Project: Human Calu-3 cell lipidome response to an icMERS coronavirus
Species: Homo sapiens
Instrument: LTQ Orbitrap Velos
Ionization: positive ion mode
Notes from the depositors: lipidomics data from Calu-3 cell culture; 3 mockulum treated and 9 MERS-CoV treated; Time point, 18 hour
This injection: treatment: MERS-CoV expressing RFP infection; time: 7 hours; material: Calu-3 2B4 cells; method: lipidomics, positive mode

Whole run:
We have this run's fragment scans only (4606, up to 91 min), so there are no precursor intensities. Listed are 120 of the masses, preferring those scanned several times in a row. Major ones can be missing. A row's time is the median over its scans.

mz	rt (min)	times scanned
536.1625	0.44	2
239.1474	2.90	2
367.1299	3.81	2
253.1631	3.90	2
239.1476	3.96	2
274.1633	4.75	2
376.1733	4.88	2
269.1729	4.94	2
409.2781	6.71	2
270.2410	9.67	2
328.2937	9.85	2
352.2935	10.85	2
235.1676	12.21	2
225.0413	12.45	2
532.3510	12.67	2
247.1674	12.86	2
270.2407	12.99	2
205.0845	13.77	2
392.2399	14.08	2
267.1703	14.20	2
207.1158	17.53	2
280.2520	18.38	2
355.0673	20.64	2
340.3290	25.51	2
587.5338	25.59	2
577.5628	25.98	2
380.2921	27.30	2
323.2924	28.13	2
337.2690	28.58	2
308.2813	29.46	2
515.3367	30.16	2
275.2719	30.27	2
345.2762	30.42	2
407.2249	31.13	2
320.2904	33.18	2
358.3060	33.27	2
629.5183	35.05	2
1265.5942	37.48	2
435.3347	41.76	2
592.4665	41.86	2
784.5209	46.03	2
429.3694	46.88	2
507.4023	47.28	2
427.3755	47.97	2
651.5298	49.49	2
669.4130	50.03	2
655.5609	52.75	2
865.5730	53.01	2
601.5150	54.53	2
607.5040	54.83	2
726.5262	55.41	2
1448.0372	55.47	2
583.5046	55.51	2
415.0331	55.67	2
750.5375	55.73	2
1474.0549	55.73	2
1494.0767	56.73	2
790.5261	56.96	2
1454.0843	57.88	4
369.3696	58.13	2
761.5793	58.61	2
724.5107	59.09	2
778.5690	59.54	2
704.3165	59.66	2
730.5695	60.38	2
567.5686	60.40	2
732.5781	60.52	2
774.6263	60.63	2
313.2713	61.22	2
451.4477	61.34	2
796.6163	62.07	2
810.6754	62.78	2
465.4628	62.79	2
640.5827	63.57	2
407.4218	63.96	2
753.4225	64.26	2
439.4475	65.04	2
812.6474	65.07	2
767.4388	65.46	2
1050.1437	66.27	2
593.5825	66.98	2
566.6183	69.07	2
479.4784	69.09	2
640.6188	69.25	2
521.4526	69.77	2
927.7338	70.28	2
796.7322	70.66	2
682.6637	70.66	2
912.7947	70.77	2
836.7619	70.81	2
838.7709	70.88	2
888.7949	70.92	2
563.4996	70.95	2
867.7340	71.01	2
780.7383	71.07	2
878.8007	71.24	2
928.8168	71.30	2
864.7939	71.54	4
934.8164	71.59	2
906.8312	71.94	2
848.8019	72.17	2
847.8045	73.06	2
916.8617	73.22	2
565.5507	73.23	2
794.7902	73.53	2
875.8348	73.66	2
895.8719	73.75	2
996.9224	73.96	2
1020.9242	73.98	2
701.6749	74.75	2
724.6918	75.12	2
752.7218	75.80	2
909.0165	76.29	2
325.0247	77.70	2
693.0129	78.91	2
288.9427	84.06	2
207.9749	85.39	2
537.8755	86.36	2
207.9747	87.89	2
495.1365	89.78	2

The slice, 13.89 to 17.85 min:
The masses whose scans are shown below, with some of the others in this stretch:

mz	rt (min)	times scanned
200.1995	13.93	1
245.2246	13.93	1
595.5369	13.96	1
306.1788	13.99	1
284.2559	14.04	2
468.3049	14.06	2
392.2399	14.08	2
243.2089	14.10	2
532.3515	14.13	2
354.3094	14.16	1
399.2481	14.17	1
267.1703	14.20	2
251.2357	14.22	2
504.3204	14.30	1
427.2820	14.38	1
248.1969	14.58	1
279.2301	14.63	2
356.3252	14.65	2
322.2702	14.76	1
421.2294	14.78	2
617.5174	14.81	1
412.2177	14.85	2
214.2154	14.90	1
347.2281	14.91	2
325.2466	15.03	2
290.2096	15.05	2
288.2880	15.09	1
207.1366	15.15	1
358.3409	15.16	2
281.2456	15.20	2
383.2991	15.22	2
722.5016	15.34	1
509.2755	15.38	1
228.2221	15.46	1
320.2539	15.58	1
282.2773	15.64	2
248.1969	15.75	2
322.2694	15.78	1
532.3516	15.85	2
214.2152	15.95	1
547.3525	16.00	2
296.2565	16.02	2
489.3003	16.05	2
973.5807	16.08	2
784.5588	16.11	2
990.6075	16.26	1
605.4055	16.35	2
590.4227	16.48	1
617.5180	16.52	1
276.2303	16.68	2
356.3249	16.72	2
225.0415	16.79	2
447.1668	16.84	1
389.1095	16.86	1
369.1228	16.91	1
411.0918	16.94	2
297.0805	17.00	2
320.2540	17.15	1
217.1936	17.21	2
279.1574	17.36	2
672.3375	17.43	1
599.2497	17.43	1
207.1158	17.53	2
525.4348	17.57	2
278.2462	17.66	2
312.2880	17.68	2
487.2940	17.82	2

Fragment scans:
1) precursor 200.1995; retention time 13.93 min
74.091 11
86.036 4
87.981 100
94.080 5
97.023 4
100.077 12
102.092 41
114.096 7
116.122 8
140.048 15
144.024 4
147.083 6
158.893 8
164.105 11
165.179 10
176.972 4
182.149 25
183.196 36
Best ion formula, uncertain: C12H26NO+. Some main peaks are unassigned, so the spectrum may be mixed.

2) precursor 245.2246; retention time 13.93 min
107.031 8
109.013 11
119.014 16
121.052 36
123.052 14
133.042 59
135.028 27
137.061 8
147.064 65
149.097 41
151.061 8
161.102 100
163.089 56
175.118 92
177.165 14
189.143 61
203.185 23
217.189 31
Composition C18H29+; not identified further. This scan alone may not settle the call. Some main peaks are unassigned, so the spectrum may be mixed.

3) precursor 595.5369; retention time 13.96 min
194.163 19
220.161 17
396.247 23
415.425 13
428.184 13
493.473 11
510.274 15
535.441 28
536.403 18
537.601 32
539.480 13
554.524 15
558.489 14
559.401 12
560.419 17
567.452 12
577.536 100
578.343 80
Best ion formula, uncertain: C36H71N2O4+. This ion alone may not settle the call. Some main peaks are unassigned, so the spectrum may be mixed.

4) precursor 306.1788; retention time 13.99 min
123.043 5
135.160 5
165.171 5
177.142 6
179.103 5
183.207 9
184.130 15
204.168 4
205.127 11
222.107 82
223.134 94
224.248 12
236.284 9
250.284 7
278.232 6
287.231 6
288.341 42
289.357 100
Best ion formula, uncertain: C16H24N3O3+. This scan alone may not settle the call. Some main peaks are unassigned, so the spectrum may be mixed.

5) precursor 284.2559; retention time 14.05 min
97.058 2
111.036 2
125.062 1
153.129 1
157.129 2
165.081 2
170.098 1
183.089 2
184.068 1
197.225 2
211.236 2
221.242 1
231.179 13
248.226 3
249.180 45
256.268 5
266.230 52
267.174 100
Composition C17H34NO2+; not identified further. This scan alone may not settle the call. Some main peaks are unassigned, so the spectrum may be mixed.

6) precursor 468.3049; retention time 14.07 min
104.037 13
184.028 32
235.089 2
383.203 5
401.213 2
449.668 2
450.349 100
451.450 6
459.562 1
Composition C22H47NO7P+; not identified further. This scan alone may not settle the call. Some main peaks are unassigned, so the spectrum may be mixed.

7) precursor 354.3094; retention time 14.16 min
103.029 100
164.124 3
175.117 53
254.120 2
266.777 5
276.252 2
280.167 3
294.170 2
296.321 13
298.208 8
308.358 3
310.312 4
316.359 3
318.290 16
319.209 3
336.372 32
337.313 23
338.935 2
Likely siloxane background ion. This scan alone may not settle the call. Estimated probability 0.93.

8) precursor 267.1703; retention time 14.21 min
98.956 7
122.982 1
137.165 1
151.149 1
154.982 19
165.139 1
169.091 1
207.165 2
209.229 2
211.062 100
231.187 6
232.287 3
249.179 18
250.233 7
Best ion formula, uncertain: C12H28O4P+. Some main peaks are unassigned, so the spectrum may be mixed.

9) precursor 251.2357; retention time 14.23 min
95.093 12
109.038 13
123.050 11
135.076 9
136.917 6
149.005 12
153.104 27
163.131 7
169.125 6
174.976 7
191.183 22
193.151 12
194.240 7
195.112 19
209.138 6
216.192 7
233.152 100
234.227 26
Composition C17H31O+; not identified further. This scan alone may not settle the call. Some main peaks are unassigned, so the spectrum may be mixed.

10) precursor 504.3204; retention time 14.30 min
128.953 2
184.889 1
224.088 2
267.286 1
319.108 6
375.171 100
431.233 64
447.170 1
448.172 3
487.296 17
Best ion formula, uncertain: C29H47NO4P+. Estimated probability 0.59.
Fragment ions: 319.108 = C17H20O4P+ | 375.171 = C21H28O4P+ | 431.233 = C25H36O4P+ (C4H11N lost) | 487.296 = C29H44O4P+ (NH3 lost)
Ranked candidates for C29H43O4P [M+NH4]+: CC(C)(C)c1cc2c(c(C(C)(C)C)c1)OP(=O)(O)Oc1c(cc(C(C)(C)C)cc1C(C)(C)C)C2, p=0.47 | something else, p=0.53

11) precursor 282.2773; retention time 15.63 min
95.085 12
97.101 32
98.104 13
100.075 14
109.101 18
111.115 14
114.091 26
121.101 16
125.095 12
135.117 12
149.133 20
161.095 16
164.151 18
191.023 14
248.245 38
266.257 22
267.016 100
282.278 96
Composition C18H36NO+; not identified further.

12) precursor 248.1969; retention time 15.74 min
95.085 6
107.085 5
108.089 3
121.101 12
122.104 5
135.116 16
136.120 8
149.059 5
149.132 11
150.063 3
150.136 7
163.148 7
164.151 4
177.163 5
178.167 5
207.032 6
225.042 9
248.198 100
A weak lead: FA 14:1 amide, C14H27NO, [M+Na]+. This ion alone may not settle the call. Estimated probability 0.52.
Fragment ions: 95.085 = C7H11+ | 107.085 = C8H11+ | 121.101 = C9H13+ | 135.116 = C10H15+ | 149.132 = C11H17+ | 163.148 = C12H19+ | 177.163 = C13H21+ | 248.198 = C14H27NNaO+ precursor

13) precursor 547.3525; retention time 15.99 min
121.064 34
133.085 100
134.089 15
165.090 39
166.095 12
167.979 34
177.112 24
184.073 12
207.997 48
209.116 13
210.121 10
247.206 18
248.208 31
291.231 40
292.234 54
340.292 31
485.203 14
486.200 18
Fragments with one fitting formula: 133.085 C6H13O3+, 121.064 C8H9O+. Possible markers: 133.085 (polyethylene glycol unit).

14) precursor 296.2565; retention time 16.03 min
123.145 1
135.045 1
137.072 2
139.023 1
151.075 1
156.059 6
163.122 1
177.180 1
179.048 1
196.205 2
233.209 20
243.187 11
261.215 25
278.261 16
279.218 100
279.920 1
Composition C18H34NO2+; not identified further. This scan alone may not settle the call.

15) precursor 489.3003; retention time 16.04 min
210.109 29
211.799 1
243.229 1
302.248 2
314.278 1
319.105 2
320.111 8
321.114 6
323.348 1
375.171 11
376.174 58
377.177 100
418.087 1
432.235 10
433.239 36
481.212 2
Best ion formula, uncertain: C29H44O4P+. The selected precursor is its M+2 isotope peak.

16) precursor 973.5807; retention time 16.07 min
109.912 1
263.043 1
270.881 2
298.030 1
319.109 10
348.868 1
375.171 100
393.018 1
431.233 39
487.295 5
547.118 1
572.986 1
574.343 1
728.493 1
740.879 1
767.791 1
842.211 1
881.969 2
Best ion formula, uncertain: C58H87O8P2+. Estimated probability 0.83.
Fragment ions: 319.109 = C17H20O4P+ | 375.171 = C21H28O4P+ | 431.233 = C25H36O4P+ | 487.295 = C29H44O4P+

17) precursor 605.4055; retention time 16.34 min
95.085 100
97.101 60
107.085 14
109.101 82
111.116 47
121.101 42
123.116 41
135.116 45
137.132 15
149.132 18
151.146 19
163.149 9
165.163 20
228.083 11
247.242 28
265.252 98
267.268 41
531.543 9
Fragments with one fitting formula: 165.163 C12H21+, 149.132 C11H17+, 137.132 C10H17+, 135.116 C10H15+, 123.116 C9H15+, 121.101 C9H13+, 111.116 C8H15+, 109.101 C8H13+, 107.085 C8H11+, 97.101 C7H13+, 95.085 C7H11+.

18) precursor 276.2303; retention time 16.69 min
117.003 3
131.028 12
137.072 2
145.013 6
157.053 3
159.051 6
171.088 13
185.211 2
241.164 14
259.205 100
Best ion formula, uncertain: C18H30NO+. This scan alone may not settle the call. Estimated probability 0.71.
Fragment ions: 259.205 = C18H27O+ (NH3 lost)

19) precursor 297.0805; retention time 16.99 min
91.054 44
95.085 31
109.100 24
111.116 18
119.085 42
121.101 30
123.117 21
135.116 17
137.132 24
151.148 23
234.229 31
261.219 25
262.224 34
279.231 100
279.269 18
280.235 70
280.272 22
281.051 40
Fragments with one fitting formula: 123.117 C9H15+, 121.101 C9H13+, 119.085 C9H11+, 111.116 C8H15+, 95.085 C7H11+, 91.054 C7H7+. Possible markers: 91.054 (benzyl or tropylium).

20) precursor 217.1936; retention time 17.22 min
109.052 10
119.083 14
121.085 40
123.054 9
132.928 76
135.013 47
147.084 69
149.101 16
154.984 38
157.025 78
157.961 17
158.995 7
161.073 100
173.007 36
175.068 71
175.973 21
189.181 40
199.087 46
Composition C16H25+; not identified further. This scan alone may not settle the call. Some main peaks are unassigned, so the spectrum may be mixed.

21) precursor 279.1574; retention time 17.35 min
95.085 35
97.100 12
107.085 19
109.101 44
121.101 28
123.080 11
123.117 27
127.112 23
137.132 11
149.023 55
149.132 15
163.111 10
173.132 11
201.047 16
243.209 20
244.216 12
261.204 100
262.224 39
Ion C16H23O4+, likely [M+H]+ of C16H22O4; structure open. Estimated probability 0.98.
Fragment ions: 95.085 = C7H11+ | 97.100 = C7H13+ | 107.085 = C8H11+ | 109.101 = C8H13+ | 121.101 = C9H13+ | 123.080 = C8H11O+ | 123.117 = C9H15+ | 127.112 = C8H15O+ | 137.132 = C10H17+ | 149.023 = C8H5O3+ | 149.132 = C11H17+ | 163.111 = C11H15O+ | 173.132 = C13H17+

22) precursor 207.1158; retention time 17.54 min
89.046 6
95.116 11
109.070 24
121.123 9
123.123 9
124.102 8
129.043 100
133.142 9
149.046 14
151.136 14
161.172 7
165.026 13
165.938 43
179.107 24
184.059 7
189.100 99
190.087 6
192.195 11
Best ion formula, uncertain: C16H15+. This scan alone may not settle the call. Some main peaks are unassigned, so the spectrum may be mixed.

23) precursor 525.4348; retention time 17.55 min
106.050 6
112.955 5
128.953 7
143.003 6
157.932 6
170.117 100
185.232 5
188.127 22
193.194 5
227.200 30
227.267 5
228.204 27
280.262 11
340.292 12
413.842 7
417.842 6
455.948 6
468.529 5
A weak lead: FA 16:2 amide, C16H29NO, [2M+Na]+. This ion alone may not settle the call. Estimated probability 0.72.
Fragment ions: 170.117 = C9H16NO2+ | 193.194 = C14H25+ | 227.200 = C14H27O2+ | 280.262 = C18H34NO+

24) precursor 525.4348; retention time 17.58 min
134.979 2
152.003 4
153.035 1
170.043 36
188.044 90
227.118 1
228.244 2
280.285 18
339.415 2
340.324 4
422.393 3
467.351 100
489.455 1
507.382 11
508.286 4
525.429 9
Best ion formula, uncertain: C32H58N2NaO2+. This ion alone may not settle the call. Some main peaks are unassigned, so the spectrum may be mixed.

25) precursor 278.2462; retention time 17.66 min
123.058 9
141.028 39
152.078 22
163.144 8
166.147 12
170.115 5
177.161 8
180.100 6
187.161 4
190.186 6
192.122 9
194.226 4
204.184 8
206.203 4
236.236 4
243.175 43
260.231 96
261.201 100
Composition C18H32NO+; not identified further. This scan alone may not settle the call. Some main peaks are unassigned, so the spectrum may be mixed.

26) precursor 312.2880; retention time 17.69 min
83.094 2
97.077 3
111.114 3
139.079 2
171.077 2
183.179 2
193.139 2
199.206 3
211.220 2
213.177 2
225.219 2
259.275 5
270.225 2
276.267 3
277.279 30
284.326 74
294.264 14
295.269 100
Best ion formula, uncertain: C19H38NO2+. Some main peaks are unassigned, so the spectrum may be mixed.

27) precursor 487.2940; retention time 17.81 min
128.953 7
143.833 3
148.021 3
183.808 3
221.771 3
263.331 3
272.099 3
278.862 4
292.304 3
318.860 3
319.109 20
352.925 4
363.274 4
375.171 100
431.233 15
Best ion formula, uncertain: C29H44O4P+. This scan alone may not settle the call. Estimated probability 0.70.
Fragment ions: 319.109 = C17H20O4P+ | 375.171 = C21H28O4P+ | 431.233 = C25H36O4P+ (C4H8 lost)
Ranked candidates for C29H43O4P [M+H]+: CC(C)(C)c1cc2c(c(C(C)(C)C)c1)OP(=O)(O)Oc1c(cc(C(C)(C)C)cc1C(C)(C)C)C2, p=0.24 | something else, p=0.76

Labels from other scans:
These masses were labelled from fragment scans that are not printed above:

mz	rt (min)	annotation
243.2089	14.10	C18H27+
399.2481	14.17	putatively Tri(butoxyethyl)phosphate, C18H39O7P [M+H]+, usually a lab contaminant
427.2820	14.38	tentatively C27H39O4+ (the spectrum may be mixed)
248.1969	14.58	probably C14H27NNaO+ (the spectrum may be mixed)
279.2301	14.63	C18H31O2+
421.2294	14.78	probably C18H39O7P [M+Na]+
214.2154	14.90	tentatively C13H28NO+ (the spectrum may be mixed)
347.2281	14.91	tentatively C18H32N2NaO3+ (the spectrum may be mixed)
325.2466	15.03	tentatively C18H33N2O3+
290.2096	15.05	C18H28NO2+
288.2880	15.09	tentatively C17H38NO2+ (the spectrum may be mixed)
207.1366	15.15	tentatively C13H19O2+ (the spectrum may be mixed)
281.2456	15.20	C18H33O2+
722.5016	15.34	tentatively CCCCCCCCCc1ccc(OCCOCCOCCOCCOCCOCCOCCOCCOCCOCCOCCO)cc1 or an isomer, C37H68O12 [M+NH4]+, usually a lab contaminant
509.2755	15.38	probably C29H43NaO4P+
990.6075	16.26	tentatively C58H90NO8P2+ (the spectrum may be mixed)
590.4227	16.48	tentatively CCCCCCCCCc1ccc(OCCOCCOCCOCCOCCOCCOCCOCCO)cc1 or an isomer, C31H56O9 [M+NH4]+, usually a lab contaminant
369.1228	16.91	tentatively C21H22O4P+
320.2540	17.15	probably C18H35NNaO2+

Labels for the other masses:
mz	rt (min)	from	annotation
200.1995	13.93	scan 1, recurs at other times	tentatively C12H26NO+ (the spectrum may be mixed) (perhaps background, or a peak's tail)
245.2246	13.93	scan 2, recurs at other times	probably C18H29+ (the spectrum may be mixed) (perhaps background, or a peak's tail)
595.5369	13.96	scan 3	tentatively C36H71N2O4+ (the spectrum may be mixed)
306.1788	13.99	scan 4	tentatively C16H24N3O3+ (the spectrum may be mixed)
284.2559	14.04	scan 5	probably C17H34NO2+ (the spectrum may be mixed)
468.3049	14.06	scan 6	probably C22H47NO7P+ (the spectrum may be mixed)
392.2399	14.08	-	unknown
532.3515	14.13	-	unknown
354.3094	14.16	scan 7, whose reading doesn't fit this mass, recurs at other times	unknown (perhaps background, or a peak's tail)
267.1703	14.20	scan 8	tentatively C12H28O4P+ (the spectrum may be mixed)
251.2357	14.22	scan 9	probably C17H31O+ (the spectrum may be mixed)
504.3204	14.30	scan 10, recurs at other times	tentatively C29H47NO4P+ (perhaps background, or a peak's tail)
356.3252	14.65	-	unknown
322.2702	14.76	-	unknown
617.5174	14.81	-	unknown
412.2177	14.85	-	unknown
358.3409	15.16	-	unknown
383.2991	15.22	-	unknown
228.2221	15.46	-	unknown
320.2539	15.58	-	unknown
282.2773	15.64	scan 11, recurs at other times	probably C18H36NO+ (perhaps background, or a peak's tail)
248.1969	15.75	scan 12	tentatively FA 14:1 amide, C14H27NO [M+Na]+
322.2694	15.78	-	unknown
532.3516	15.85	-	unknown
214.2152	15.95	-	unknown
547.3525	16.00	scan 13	unknown
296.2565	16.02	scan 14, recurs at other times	probably C18H34NO2+ (perhaps background, or a peak's tail)
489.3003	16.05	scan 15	perhaps an isotope peak of C29H44O4P+
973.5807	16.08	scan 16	tentatively C58H87O8P2+
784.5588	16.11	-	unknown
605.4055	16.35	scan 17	unknown
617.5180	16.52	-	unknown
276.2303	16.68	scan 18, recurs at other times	tentatively C18H30NO+ (perhaps background, or a peak's tail)
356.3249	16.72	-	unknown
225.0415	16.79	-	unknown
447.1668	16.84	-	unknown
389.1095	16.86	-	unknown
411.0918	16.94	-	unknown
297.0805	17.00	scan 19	unknown
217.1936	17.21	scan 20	probably C16H25+ (the spectrum may be mixed)
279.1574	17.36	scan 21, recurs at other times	probably C16H22O4 [M+H]+ (perhaps background, or a peak's tail)
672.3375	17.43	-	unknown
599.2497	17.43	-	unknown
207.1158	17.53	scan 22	tentatively C16H15+ (the spectrum may be mixed)
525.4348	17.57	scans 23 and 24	tentatively FA 16:2 amide, C16H29NO [2M+Na]+, usually a lab contaminant
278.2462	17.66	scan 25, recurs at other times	probably C18H32NO+ (the spectrum may be mixed) (perhaps background, or a peak's tail)
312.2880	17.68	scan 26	tentatively C19H38NO2+ (the spectrum may be mixed)
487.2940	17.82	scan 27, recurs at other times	tentatively C29H44O4P+ (perhaps background, or a peak's tail)